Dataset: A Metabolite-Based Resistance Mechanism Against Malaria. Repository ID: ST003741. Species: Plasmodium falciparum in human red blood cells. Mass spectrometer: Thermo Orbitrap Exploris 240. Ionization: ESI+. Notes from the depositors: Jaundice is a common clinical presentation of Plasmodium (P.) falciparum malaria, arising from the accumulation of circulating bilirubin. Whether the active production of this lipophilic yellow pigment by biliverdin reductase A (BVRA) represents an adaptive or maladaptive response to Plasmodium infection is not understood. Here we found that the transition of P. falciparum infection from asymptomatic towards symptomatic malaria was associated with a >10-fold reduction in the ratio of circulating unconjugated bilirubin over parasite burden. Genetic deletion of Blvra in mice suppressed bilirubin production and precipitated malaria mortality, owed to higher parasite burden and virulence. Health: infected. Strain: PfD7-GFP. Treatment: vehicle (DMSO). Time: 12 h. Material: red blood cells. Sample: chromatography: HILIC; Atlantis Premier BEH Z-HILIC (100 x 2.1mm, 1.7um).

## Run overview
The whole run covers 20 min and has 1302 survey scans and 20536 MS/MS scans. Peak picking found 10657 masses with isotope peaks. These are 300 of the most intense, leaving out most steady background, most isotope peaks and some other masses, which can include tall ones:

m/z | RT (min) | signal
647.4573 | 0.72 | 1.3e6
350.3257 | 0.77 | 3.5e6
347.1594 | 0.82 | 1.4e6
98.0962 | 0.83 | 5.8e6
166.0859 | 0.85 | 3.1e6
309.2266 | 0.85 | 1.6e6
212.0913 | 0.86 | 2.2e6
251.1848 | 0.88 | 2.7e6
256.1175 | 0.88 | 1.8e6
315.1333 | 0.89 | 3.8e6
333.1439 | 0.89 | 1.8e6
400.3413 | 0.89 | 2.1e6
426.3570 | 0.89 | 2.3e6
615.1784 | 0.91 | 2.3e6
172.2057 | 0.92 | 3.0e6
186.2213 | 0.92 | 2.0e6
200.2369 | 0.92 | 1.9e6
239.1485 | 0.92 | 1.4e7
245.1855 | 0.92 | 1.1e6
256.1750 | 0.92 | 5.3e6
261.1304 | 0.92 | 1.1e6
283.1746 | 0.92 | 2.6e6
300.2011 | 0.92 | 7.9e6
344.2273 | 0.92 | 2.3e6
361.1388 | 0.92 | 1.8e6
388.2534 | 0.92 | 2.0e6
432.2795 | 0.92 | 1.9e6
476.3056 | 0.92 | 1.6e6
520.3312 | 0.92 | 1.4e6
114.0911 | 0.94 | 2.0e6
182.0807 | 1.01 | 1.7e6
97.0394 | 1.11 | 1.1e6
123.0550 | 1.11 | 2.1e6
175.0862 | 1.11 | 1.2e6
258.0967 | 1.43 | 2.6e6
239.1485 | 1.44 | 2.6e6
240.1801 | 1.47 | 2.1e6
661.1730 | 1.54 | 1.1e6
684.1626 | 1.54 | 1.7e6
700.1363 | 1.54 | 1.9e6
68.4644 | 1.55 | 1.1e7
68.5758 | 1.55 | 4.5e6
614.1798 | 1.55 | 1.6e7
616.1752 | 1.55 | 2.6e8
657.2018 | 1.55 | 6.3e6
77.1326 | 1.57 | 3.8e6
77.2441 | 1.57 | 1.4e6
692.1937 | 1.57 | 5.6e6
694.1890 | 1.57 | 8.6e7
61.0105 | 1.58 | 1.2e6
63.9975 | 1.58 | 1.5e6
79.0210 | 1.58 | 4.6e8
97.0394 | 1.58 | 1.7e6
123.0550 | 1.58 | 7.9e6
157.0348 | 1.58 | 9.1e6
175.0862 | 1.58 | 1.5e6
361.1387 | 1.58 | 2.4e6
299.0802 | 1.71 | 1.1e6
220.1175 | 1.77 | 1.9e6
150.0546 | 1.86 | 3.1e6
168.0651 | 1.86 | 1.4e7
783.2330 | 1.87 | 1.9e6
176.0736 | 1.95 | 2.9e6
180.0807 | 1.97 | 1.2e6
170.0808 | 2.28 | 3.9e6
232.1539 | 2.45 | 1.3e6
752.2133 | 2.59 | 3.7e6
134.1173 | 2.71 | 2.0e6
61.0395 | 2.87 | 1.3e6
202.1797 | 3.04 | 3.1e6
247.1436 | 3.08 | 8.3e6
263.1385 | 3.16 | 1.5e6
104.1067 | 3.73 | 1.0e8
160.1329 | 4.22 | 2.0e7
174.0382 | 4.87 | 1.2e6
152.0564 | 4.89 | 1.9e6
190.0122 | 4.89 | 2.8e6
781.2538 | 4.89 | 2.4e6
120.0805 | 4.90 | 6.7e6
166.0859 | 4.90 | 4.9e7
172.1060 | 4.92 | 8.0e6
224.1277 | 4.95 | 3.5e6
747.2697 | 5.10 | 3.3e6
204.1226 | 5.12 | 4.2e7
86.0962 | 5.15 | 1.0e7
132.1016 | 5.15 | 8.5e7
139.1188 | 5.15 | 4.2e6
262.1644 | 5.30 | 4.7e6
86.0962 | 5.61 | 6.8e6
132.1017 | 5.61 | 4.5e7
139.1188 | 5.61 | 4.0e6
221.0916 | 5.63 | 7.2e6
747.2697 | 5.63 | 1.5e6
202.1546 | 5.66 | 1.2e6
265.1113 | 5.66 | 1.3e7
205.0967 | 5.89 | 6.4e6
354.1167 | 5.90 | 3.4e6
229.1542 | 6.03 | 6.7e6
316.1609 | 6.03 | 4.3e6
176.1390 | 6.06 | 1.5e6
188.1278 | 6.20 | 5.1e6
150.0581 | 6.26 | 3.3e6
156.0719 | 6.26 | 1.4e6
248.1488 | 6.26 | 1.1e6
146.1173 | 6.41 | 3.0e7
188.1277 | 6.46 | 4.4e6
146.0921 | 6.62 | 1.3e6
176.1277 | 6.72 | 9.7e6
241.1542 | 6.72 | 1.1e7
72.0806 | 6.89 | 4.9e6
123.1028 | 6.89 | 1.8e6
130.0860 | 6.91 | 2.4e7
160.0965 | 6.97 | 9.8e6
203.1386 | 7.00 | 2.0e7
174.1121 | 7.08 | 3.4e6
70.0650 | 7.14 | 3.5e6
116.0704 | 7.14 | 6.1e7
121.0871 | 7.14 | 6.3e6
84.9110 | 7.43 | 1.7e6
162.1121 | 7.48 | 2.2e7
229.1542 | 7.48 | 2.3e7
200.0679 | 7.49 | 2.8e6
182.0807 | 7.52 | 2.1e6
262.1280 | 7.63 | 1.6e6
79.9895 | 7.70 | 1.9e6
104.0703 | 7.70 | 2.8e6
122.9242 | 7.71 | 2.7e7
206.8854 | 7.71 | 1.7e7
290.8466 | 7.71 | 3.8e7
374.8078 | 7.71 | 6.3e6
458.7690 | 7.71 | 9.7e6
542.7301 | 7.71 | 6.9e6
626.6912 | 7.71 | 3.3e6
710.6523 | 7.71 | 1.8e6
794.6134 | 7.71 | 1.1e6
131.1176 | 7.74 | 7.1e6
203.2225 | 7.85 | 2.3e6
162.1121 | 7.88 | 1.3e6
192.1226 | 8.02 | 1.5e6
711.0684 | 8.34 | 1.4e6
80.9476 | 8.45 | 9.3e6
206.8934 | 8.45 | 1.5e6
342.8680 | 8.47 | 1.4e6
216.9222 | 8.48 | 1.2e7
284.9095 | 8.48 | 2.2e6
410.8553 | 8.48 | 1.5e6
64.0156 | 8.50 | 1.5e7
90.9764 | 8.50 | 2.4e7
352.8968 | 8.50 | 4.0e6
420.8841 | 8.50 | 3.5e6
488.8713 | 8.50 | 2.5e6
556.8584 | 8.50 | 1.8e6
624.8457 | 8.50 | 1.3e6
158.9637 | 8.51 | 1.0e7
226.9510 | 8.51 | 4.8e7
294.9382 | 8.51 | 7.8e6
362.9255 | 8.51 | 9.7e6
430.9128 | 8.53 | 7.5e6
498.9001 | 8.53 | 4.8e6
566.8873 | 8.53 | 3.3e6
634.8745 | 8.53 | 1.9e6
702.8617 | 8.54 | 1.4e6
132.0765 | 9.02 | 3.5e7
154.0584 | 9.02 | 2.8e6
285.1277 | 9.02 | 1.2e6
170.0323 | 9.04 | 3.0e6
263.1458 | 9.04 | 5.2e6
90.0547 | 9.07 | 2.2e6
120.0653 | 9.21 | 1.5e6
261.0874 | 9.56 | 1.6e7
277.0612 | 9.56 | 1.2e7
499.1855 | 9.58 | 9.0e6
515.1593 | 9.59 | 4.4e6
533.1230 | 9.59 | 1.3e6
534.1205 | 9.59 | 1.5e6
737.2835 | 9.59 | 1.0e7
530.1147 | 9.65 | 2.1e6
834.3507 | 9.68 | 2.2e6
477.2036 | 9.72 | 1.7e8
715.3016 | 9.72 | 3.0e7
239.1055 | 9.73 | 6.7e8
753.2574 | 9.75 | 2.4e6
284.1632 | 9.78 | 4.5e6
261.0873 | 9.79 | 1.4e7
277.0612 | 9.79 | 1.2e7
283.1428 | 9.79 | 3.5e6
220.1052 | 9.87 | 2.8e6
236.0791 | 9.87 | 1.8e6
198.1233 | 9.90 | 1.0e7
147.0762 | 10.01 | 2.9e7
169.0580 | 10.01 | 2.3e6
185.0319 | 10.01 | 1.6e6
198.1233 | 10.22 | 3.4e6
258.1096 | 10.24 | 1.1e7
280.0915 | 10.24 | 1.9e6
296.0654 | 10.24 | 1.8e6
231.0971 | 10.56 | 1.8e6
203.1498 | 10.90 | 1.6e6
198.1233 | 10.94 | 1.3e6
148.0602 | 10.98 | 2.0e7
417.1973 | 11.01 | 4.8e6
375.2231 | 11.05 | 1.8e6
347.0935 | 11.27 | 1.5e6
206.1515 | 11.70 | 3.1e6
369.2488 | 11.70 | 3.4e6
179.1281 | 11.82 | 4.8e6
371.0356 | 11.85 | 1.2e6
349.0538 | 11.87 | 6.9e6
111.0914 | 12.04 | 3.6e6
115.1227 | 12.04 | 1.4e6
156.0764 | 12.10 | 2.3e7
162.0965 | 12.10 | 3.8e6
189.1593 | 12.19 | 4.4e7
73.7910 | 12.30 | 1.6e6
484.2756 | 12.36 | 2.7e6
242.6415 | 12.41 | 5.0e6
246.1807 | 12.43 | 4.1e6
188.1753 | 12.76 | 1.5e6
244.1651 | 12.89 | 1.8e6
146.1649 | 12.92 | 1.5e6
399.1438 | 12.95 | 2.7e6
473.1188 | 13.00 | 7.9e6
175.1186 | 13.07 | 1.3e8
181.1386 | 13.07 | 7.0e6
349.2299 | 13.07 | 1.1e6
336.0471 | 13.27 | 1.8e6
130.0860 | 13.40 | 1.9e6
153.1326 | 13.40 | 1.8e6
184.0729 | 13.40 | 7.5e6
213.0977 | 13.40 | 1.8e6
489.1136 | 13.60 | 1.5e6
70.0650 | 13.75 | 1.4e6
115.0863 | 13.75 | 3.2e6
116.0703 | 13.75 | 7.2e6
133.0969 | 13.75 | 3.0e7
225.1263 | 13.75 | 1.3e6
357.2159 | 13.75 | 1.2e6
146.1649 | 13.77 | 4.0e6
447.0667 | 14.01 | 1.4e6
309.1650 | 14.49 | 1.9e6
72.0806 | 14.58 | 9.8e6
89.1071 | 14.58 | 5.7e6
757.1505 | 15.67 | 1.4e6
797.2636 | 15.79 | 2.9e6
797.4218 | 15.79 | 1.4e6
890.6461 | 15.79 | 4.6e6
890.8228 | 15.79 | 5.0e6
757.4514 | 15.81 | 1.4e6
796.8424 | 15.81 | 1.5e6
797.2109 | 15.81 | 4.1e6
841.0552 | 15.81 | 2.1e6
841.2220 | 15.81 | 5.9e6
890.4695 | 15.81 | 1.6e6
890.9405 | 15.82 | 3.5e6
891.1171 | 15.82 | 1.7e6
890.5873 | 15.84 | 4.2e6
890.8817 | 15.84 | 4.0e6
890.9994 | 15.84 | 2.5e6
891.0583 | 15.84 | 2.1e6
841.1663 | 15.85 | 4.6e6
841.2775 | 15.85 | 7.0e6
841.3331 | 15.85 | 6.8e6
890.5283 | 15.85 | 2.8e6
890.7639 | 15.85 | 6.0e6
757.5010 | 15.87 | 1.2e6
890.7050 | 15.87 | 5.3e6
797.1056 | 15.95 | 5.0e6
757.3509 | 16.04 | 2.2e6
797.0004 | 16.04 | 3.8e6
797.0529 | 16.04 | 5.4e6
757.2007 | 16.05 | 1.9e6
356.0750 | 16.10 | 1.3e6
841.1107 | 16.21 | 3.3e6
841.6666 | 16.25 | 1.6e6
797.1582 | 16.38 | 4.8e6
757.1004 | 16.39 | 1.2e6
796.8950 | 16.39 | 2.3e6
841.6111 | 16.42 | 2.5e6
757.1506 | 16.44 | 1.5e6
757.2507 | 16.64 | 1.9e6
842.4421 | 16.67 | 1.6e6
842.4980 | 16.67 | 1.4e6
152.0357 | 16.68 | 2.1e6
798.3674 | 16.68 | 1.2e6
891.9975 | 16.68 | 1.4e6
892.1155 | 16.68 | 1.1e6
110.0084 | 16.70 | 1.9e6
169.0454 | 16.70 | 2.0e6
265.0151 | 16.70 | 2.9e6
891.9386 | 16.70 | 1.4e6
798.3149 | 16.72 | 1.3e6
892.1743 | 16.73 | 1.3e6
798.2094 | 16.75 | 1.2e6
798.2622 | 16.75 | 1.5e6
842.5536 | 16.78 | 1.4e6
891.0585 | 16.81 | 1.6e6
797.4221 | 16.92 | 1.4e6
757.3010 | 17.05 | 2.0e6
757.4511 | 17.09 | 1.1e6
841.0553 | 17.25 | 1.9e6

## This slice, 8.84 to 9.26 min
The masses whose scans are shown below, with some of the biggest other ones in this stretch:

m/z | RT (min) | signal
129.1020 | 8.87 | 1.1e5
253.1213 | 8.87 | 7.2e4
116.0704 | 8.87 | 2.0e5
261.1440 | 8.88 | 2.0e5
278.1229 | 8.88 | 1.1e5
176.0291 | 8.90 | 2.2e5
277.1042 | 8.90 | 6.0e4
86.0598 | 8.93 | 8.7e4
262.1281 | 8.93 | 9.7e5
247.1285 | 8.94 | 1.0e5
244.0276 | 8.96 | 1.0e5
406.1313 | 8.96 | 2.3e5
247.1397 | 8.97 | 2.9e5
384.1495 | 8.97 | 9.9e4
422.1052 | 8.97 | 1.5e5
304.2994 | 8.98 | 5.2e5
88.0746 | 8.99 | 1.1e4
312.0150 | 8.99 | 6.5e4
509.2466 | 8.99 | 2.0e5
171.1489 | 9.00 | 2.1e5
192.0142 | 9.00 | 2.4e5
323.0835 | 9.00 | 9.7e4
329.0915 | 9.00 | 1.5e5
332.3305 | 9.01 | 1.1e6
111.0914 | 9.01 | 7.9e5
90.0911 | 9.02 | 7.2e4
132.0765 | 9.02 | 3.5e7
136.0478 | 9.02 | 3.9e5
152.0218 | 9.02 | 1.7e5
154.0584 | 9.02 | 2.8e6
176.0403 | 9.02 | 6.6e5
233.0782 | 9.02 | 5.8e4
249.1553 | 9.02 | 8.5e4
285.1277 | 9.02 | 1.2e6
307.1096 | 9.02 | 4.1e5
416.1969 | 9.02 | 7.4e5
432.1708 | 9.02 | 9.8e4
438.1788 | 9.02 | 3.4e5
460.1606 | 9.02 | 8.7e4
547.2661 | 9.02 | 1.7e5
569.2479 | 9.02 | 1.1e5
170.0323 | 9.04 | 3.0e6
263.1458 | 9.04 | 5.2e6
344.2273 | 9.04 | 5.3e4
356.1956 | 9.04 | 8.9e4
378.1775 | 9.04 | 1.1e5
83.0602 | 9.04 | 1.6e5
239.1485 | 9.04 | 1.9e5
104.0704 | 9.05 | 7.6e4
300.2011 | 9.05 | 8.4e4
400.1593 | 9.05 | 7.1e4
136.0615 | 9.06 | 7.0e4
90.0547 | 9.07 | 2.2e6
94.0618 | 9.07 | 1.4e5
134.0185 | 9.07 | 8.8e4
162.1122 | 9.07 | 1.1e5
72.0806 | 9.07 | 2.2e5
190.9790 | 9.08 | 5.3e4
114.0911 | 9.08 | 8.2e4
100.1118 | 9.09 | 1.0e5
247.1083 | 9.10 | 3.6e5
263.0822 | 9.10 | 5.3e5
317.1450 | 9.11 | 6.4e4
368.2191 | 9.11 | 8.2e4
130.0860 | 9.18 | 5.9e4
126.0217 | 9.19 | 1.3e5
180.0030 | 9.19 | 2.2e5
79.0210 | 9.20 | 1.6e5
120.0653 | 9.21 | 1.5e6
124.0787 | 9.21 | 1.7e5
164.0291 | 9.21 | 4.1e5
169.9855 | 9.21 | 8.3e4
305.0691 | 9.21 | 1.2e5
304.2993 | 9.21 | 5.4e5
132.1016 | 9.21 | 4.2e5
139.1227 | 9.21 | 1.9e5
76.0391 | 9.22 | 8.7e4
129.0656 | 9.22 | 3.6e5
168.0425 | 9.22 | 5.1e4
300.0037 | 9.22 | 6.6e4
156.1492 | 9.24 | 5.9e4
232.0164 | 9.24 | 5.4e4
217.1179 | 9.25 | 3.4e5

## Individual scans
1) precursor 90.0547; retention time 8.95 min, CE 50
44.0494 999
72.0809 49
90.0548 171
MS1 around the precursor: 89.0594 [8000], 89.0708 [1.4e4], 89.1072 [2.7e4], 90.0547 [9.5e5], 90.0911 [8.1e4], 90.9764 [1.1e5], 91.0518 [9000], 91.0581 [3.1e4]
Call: Composition C3H8NO2+; not identified further. Possibly formed in the source. Estimated probability 1.00.
Annotated peaks:
90.0548 C3H8NO2+ (precursor)
44.0494 C2H6N+ (loss of CH2O2)

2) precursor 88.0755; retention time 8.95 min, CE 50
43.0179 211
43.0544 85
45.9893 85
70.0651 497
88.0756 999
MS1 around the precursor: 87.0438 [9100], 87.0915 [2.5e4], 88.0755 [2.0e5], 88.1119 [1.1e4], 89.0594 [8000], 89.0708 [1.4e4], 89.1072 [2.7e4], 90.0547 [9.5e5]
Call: Likely formula C4H9NO ([M+H]+, ion C4H10NO+). Estimated probability 0.93.
Ranked candidates for C4H9NO [M+H]+:
3-aminobutan-2-one, CC(=O)C(C)N 0.19
something else 0.81
Annotated peaks:
88.0756 C4H10NO+ (precursor)
70.0651 C4H8N+ (loss of H2O)
43.0544 C3H7+ (loss of CH3NO)
43.0179 C2H3O+ (loss of C2H7N)

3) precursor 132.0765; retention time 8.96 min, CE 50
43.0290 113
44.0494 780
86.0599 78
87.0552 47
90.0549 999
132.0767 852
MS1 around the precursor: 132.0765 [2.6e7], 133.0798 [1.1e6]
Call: [M+H]+, C4H9N3O2, CN(CC(=O)O)C(=N)N, Creatine [level 2].
Annotated peaks:
132.0767 C4H10N3O2+ (precursor)
90.0549 C3H8NO2+ (loss of CH2N2)
87.0552 C3H7N2O+ (loss of CH3NO)
44.0494 C2H6N+ (loss of C2H4N2O2)

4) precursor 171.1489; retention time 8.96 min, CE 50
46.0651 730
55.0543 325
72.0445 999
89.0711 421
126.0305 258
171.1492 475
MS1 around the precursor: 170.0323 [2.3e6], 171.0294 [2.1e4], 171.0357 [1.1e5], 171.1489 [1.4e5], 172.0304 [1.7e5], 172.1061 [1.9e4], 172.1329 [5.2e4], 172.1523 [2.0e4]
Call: [M+H]+ of C9H18N2O: 3-Cyclohexyl-1,1-dimethylurea, CN(C)C(=O)NC1CCCCC1. Estimated probability 0.91. Class: Organic carbonic acids and derivatives.
Ranked candidates for C9H18N2O [M+H]+:
3-Cyclohexyl-1,1-dimethylurea, CN(C)C(=O)NC1CCCCC1 0.91
something else 0.09
Annotated peaks:
171.1492 C9H19N2O+ (precursor)
89.0711 C3H9N2O+ (loss of C6H10)
72.0445 C3H6NO+ (loss of C6H13N)
55.0543 C4H7+
46.0651 C2H8N+

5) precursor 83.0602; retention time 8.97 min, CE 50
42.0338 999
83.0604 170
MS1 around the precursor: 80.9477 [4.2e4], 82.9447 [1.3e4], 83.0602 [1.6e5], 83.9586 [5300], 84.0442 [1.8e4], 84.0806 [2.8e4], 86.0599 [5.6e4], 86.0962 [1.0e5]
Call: Composition C4H7N2+; not identified further. Estimated probability 1.00.
Annotated peaks:
83.0604 C4H7N2+ (precursor)
42.0338 C2H4N+ (loss of C2H3N)

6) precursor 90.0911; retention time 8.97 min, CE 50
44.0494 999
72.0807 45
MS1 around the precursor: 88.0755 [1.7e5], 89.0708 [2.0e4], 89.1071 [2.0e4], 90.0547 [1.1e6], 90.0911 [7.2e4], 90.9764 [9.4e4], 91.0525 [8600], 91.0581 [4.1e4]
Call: Likely formula C4H11NO ([M+H]+, ion C4H12NO+). Estimated probability 0.99.
Ranked candidates for C4H11NO [M+H]+:
Dimethylethanolamine, CN(C)CCO 0.40
2-(ethylamino)ethanol, CCNCCO 0.12
3-(methylamino)propan-1-ol, CNCCCO 0.04
something else 0.44
Annotated peaks:
72.0807 C4H10N+ (loss of H2O)
44.0494 C2H6N+ (loss of C2H6O)

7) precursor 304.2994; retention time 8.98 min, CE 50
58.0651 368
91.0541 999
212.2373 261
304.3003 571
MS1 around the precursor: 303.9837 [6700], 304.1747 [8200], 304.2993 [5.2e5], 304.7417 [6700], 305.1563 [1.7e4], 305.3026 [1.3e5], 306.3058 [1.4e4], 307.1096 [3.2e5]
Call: [M]+ of C21H38N: Benzododecinium, CCCCCCCCCCCC[N+](C)(C)Cc1ccccc1, or an isomer much like it. Estimated probability 0.97.
Annotated peaks:
304.3003 C21H38N+ (precursor)
212.2373 C14H30N+ (loss of C7H8)
91.0541 C7H7+
58.0651 C3H8N+

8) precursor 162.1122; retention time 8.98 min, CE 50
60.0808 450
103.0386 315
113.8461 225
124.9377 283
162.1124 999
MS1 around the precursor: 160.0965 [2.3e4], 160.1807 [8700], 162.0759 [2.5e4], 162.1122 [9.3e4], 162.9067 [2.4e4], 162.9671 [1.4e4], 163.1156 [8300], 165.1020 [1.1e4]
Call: Composition C7H16NO3+; not identified further. Estimated probability 1.00.
Annotated peaks:
162.1124 C7H16NO3+ (precursor)
103.0386 C4H7O3+ (loss of C3H9N)
60.0808 C3H10N+

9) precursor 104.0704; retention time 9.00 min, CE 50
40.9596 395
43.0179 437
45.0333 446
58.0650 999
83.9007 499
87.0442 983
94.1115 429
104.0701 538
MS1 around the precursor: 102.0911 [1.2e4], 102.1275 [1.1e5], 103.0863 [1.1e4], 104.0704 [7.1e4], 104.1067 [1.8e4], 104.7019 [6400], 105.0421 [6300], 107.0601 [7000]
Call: Likely formula C4H9NO2 ([M+H]+, ion C4H10NO2+). Estimated probability 0.90.
Ranked candidates for C4H9NO2 [M+H]+:
gamma-Aminobutyric acid, NCCCC(=O)O 0.34
N-Ethylglycine, CCNCC(=O)O 0.03
something else 0.63
Annotated peaks:
104.0701 C4H10NO2+ (precursor)
87.0442 C4H7O2+ (loss of NH3)
58.0650 C3H8N+ (loss of CH2O2)
45.0333 C2H5O+ (loss of C2H5NO)
43.0179 C2H3O+ (loss of C2H7NO)

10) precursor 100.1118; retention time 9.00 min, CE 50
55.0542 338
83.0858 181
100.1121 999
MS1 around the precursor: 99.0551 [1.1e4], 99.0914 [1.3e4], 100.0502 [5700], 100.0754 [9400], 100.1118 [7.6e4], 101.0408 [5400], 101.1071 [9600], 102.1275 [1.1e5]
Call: Composition C6H14N+; not identified further. Estimated probability 1.00.
Annotated peaks:
100.1121 C6H14N+ (precursor)
83.0858 C6H11+ (loss of NH3)
55.0542 C4H7+ (loss of C2H7N)

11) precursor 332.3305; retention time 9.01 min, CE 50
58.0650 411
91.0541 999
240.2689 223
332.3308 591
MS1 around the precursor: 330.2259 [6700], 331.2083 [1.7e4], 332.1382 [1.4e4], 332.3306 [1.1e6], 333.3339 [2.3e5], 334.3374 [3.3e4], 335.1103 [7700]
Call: Composition C23H42N+; not identified further. Estimated probability 1.00.
Annotated peaks:
332.3308 C23H42N+ (precursor)
240.2689 C16H34N+ (loss of C7H8)
91.0541 C7H7+
58.0650 C3H8N+

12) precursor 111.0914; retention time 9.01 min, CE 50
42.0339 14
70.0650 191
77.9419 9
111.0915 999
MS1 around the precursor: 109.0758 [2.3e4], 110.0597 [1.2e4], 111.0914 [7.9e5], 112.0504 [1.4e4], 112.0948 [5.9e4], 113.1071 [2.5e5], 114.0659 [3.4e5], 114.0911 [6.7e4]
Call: Composition C6H11N2+; not identified further. Estimated probability 0.99.
Annotated peaks:
111.0915 C6H11N2+ (precursor)
70.0650 C4H8N+ (loss of C2H3N)
42.0339 C2H4N+ (loss of C4H7N)

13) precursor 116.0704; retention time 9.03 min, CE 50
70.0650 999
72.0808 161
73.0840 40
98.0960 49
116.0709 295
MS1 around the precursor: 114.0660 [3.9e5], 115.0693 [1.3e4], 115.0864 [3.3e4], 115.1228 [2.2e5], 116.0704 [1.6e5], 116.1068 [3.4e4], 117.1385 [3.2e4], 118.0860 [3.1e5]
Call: [M+H]+ of C5H9NO2: Proline, O=C(O)C1CCCN1. Estimated probability 0.96.
Ranked candidates for C5H9NO2 [M+H]+:
Proline, O=C(O)C1CCCN1 0.96
something else 0.04
Annotated peaks:
116.0709 C5H10NO2+ (precursor)
72.0808 C4H10N+ (loss of CO2)
70.0650 C4H8N+ pyrrolinium (proline/pyrrolidine immonium)

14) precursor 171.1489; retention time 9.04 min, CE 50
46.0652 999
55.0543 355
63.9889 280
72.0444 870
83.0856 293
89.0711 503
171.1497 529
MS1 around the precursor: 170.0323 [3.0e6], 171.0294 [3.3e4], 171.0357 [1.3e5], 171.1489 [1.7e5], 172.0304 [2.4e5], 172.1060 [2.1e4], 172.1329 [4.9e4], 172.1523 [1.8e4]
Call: [M+H]+ of C9H18N2O: 3-Cyclohexyl-1,1-dimethylurea, CN(C)C(=O)NC1CCCCC1. Estimated probability 0.92.
Ranked candidates for C9H18N2O [M+H]+:
3-Cyclohexyl-1,1-dimethylurea, CN(C)C(=O)NC1CCCCC1 0.92
something else 0.08
Annotated peaks:
171.1497 C9H19N2O+ (precursor)
89.0711 C3H9N2O+ (loss of C6H10)
83.0856 C6H11+ from *C1CCCCC1
72.0444 C3H6NO+ (loss of C6H13N)
55.0543 C4H7+
46.0652 C2H8N+

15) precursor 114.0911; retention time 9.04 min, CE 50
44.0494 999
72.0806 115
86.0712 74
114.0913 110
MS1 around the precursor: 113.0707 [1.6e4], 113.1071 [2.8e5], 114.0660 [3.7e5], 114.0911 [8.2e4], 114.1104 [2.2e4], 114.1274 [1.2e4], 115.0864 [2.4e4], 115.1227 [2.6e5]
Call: Composition C6H12NO+; not identified further. Estimated probability 0.97.
Annotated peaks:
114.0913 C6H12NO+ (precursor)
72.0806 C4H10N+ (loss of C2H2O)
44.0494 C2H6N+ (loss of C4H6O)

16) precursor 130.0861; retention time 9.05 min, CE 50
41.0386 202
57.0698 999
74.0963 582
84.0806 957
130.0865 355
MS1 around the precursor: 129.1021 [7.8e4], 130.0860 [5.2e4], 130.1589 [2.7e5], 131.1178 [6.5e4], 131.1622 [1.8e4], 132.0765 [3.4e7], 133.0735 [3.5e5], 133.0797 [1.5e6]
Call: Likely formula C6H11NO2 ([M+H]+, ion C6H12NO2+). Estimated probability 0.96.
Ranked candidates for C6H11NO2 [M+H]+:
Pipecolic acid, O=C(O)C1CCCCN1 0.21
2-imino-4-methylpentanoic acid, CC(C)CC(=N)C(=O)O 0.03
something else 0.76
Annotated peaks:
130.0865 C6H12NO2+ (precursor)
84.0806 C5H10N+ (loss of CH2O2)
74.0963 C4H12N+ (loss of C2O2)
57.0698 C4H9+ (loss of C2H3NO2)
41.0386 C3H5+ (loss of C3H7NO2)

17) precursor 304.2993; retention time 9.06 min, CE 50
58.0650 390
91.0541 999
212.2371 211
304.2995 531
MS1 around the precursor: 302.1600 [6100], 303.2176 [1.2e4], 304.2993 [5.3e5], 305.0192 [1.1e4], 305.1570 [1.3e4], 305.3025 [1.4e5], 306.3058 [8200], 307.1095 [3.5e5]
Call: [M]+ of C21H38N: Benzododecinium, CCCCCCCCCCCC[N+](C)(C)Cc1ccccc1, or an isomer much like it. Estimated probability 0.97.
Annotated peaks:
304.2995 C21H38N+ (precursor)
212.2371 C14H30N+ (loss of C7H8)
91.0541 C7H7+
58.0650 C3H8N+

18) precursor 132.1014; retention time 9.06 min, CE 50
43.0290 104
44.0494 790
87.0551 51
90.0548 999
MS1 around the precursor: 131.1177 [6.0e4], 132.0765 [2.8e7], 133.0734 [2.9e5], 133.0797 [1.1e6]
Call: Likely formula C6H13NO2 ([M+H]+, ion C6H14NO2+). Estimated probability 0.96.
Ranked candidates for C6H13NO2 [M+H]+:
2-(propan-2-ylamino)propanoic acid, CC(C)NC(C)C(=O)O 0.17
Leucine, CC(C)CC(N)C(=O)O 0.04
something else 0.79
Annotated peaks:
90.0548 C3H8NO2+ (loss of C3H6)
44.0494 C2H6N+ (loss of C4H8O2)

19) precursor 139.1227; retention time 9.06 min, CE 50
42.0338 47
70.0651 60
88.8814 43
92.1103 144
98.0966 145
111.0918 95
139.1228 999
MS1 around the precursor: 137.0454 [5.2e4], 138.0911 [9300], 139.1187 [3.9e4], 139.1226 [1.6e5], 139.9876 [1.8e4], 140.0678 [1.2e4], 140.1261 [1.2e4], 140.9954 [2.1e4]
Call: Composition C8H15N2+; not identified further. Estimated probability 1.00.
Annotated peaks:
139.1228 C8H15N2+ (precursor)
111.0918 C6H11N2+ (loss of C2H4)
98.0966 C6H12N+ (loss of C2H3N)
70.0651 C4H8N+ (loss of C4H7N)
42.0338 C2H4N+ (loss of C6H11N)

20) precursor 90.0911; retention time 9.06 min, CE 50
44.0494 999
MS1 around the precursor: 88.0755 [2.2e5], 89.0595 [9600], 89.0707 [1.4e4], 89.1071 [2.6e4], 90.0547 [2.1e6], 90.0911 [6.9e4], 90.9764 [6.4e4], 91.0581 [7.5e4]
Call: Likely formula C4H11NO ([M+H]+, ion C4H12NO+). Estimated probability 0.99. Class: Organonitrogen compounds.
Ranked candidates for C4H11NO [M+H]+:
Dimethylethanolamine, CN(C)CCO 0.40
2-(ethylamino)ethanol, CCNCCO 0.12
3-(methylamino)propan-1-ol, CNCCCO 0.04
something else 0.44
Annotated peaks:
44.0494 C2H6N+ (loss of C2H6O)

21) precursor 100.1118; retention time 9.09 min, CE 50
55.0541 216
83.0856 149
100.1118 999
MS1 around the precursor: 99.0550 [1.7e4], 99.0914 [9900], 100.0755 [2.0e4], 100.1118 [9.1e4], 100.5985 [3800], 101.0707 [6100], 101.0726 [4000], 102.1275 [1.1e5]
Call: Composition C6H14N+; not identified further. Estimated probability 1.00.
Annotated peaks:
100.1118 C6H14N+ (precursor)
83.0856 C6H11+ (loss of NH3)
55.0541 C4H7+ (loss of C2H7N)

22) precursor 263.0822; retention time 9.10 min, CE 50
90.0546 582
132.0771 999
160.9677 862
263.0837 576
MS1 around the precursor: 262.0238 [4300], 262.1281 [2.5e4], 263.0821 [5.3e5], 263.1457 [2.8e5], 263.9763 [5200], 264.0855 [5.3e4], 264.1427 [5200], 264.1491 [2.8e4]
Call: Composition C8H20KN2O3S+; not identified further. Estimated probability 0.96. Class: Organic sulfonic acids and derivatives. This ion alone may not settle the call.
Annotated peaks:
263.0837 C8H20KN2O3S+ (precursor)
160.9677 C3H6KO3S+
90.0546 C3H8NO2+

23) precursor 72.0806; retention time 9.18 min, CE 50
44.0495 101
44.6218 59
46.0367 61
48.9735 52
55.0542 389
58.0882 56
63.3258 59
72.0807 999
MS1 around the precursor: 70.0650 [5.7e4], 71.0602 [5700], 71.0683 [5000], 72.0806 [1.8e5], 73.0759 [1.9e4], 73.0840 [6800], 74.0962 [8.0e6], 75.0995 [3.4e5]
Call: Likely formula C4H9N ([M+H]+, ion C4H10N+). Estimated probability 0.92.
Ranked candidates for C4H9N [M+H]+:
Pyrrolidine, C1CCNC1 0.18
something else 0.82
Annotated peaks:
72.0807 C4H10N+ (precursor)
55.0542 C4H7+ (loss of NH3)
44.0495 C2H6N+ (loss of C2H4)

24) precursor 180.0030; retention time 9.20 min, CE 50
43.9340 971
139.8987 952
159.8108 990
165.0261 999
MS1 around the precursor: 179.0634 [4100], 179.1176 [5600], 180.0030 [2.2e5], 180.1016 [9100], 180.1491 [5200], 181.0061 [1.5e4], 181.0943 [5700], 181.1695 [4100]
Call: Likely inorganic or metal-containing ion. Estimated probability 0.65.

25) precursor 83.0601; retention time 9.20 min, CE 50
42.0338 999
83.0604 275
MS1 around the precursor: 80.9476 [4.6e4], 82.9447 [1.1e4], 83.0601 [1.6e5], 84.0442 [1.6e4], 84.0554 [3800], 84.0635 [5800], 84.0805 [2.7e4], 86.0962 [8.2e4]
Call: Composition C4H7N2+; not identified further. A better scan would help confirm this. Estimated probability 0.97.
Annotated peaks:
83.0604 C4H7N2+ (precursor)
42.0338 C2H4N+ (loss of C2H3N)

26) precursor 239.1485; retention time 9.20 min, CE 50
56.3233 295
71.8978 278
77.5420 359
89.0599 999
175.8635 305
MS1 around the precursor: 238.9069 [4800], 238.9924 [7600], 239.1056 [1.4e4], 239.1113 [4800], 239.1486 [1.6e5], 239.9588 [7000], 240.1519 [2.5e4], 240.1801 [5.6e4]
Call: Tentatively pentaethylene glycol, OCCOCCOCCOCCOCCO (C10H22O6, [M+H]+). Much of the strong signal is not assigned to this ion.

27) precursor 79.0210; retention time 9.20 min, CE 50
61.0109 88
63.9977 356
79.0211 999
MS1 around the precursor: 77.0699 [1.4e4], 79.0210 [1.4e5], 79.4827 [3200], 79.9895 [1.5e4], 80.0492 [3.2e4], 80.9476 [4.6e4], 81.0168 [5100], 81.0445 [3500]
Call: [M+H]+ of C2H6OS: Dimethyl sulfoxide, C[S+](C)[O-]. Estimated probability 0.90.
Ranked candidates for C2H6OS [M+H]+:
Dimethyl sulfoxide, C[S+](C)[O-] 0.90
something else 0.10
Annotated peaks:
79.0211 C2H7OS+ (precursor)
61.0109 C2H5S+ (loss of H2O)

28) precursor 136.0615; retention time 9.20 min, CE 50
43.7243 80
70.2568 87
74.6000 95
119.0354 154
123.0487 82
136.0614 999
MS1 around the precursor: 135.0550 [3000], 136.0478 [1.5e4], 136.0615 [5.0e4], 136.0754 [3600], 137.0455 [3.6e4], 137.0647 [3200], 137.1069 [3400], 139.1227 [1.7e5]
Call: Composition C5H6N5+; not identified further. A better scan would help confirm this.

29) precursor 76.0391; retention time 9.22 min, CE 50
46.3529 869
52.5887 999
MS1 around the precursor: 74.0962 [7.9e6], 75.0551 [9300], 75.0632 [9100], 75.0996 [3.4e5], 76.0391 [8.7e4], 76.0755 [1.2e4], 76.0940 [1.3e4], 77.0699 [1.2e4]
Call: Ion formula probably C2H6NO2+. A better scan would help confirm this. Much of the strong signal is not assigned to this ion.

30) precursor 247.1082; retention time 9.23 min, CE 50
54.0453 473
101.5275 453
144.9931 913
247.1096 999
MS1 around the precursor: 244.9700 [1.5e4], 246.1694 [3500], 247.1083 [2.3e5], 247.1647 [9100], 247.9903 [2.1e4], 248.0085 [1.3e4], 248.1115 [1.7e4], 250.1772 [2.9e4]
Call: Composition C8H20N2NaO3S+; not identified further. This ion alone may not settle the call.

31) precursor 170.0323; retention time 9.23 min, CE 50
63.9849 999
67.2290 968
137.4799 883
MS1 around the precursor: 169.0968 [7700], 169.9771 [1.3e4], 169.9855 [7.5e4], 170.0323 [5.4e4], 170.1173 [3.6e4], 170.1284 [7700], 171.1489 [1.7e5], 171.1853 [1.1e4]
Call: This mass peaks at the same time as that of scan 3, and the two masses fit one molecule, C4H9N3O2, as [M+H]+ there and [M+K]+ here. The ion is then C4H9KN3O2+.

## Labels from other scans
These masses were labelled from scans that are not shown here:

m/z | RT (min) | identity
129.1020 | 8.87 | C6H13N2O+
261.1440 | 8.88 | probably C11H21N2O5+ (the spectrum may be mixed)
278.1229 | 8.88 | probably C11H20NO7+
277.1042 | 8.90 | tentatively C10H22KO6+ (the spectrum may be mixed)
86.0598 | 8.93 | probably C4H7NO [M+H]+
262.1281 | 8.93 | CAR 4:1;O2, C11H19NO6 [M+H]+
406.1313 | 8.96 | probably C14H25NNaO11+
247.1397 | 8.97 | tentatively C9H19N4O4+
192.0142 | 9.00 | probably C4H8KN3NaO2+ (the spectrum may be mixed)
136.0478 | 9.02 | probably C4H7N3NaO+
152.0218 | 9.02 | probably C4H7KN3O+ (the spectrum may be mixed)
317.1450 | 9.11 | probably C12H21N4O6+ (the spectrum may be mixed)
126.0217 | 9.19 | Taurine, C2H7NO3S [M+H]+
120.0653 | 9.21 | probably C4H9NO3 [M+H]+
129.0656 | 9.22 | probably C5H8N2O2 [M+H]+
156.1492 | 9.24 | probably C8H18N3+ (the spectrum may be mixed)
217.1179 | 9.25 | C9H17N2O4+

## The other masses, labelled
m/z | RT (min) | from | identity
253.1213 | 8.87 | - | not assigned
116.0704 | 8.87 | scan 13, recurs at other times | Proline, C5H9NO2 [M+H]+ (perhaps background, or a peak's tail)
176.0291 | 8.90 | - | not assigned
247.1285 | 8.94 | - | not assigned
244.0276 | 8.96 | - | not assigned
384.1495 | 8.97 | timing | probably [M+H]+ of the molecule that gives 406.1313 (C14H25NO11)
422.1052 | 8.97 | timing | probably [M+K]+ of the molecule that gives 406.1313 (C14H25NO11)
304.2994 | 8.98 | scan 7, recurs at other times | Benzododecinium or an isomer, C21H38N [M]+, usually a lab contaminant (perhaps background, or a peak's tail)
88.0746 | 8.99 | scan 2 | probably C4H9NO [M+H]+
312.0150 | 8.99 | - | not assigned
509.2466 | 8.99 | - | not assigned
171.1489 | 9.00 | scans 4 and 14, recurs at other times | 3-Cyclohexyl-1,1-dimethylurea, C9H18N2O [M+H]+ (perhaps background, or a peak's tail)
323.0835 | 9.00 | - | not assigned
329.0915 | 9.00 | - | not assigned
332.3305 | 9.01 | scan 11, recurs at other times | C23H42N+ (perhaps background, or a peak's tail)
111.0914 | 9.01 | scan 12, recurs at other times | C6H11N2+ (perhaps background, or a peak's tail)
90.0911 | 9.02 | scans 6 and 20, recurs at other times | probably C4H11NO [M+H]+ (perhaps background, or a peak's tail)
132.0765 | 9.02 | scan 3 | putatively Creatine, C4H9N3O2 [M+H]+
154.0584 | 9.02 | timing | probably [M+Na]+ of the molecule that gives 132.0765 (putatively Creatine)
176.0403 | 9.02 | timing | probably [M+2Na-H]+ of the molecule that gives 132.0765 (putatively Creatine)
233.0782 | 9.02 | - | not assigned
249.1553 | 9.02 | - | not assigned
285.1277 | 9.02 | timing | probably [2M+Na]+ of the molecule that gives 132.0765 (putatively Creatine)
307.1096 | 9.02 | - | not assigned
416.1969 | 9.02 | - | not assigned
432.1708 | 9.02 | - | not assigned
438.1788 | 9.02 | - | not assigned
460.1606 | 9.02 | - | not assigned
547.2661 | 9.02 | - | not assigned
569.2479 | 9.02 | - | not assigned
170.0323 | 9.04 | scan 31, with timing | probably [M+K]+ of the molecule that gives 132.0765 (putatively Creatine)
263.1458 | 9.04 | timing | probably [2M+H]+ of the molecule that gives 132.0765 (putatively Creatine)
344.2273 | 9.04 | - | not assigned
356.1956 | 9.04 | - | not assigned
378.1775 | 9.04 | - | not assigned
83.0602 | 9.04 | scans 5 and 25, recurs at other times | C4H7N2+ (perhaps background, or a peak's tail)
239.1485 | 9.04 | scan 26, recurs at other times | tentatively pentaethylene glycol, C10H22O6 [M+H]+ (the spectrum may be mixed), usually a lab contaminant (perhaps background, or a peak's tail)
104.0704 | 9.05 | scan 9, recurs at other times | probably C4H9NO2 [M+H]+ (perhaps background, or a peak's tail)
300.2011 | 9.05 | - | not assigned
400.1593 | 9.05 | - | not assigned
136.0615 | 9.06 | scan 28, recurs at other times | probably C5H6N5+ (perhaps background, or a peak's tail)
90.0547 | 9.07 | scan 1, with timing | C3H8NO2+, probably an in-source fragment of the molecule that gives 132.0765 (putatively Creatine)
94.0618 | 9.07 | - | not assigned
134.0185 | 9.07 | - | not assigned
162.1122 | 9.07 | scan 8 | C7H16NO3+
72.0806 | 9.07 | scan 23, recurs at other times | probably C4H9N [M+H]+ (perhaps background, or a peak's tail)
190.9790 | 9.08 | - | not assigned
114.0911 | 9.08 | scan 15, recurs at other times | C6H12NO+ (perhaps background, or a peak's tail)
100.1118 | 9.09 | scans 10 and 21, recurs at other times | C6H14N+ (perhaps background, or a peak's tail)
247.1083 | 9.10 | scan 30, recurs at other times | probably C8H20N2NaO3S+ (perhaps background, or a peak's tail)
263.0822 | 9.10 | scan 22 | probably C8H20KN2O3S+
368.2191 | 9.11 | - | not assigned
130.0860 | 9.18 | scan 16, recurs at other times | probably C6H11NO2 [M+H]+ (perhaps background, or a peak's tail)
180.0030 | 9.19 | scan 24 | probably an inorganic or metal-containing ion
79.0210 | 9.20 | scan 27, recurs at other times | Dimethyl sulfoxide, C2H6OS [M+H]+, usually a lab contaminant (perhaps background, or a peak's tail)
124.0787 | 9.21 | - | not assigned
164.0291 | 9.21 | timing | probably [M+2Na-H]+ of the molecule that gives 120.0653 (C4H9NO3)
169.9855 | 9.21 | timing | probably [M+2Na-H]+ of the molecule that gives 126.0217 (Taurine)
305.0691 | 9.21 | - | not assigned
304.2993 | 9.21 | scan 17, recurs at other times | Benzododecinium or an isomer, C21H38N [M]+, usually a lab contaminant (perhaps background, or a peak's tail)
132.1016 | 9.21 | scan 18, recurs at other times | probably C6H13NO2 [M+H]+ (perhaps background, or a peak's tail)
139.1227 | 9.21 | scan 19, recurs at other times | C8H15N2+ (perhaps background, or a peak's tail)
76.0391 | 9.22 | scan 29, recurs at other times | tentatively C2H6NO2+ (the spectrum may be mixed) (perhaps background, or a peak's tail)
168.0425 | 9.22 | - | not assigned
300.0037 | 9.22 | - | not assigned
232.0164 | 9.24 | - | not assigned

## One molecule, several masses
- At 8.96 min, 3 masses probably come from one molecule, C14H25NO11: 406.1313 [M+Na]+, 384.1495 [M+H]+ and 422.1052 [M+K]+.
- At 9.02 min, 7 masses probably come from one molecule, putatively Creatine (C4H9N3O2): 132.0765 [M+H]+, 154.0584 [M+Na]+, 170.0323 [M+K]+, 176.0403 [M+2Na-H]+, 263.1458 [2M+H]+, 285.1277 [2M+Na]+ and 90.0547 fragment.
- At 9.19 min, 2 masses probably come from one molecule, Taurine (C2H7NO3S): 126.0217 [M+H]+ and 169.9855 [M+2Na-H]+.
- At 9.21 min, 2 masses probably come from one molecule, C4H9NO3: 120.0653 [M+H]+ and 164.0291 [M+2Na-H]+.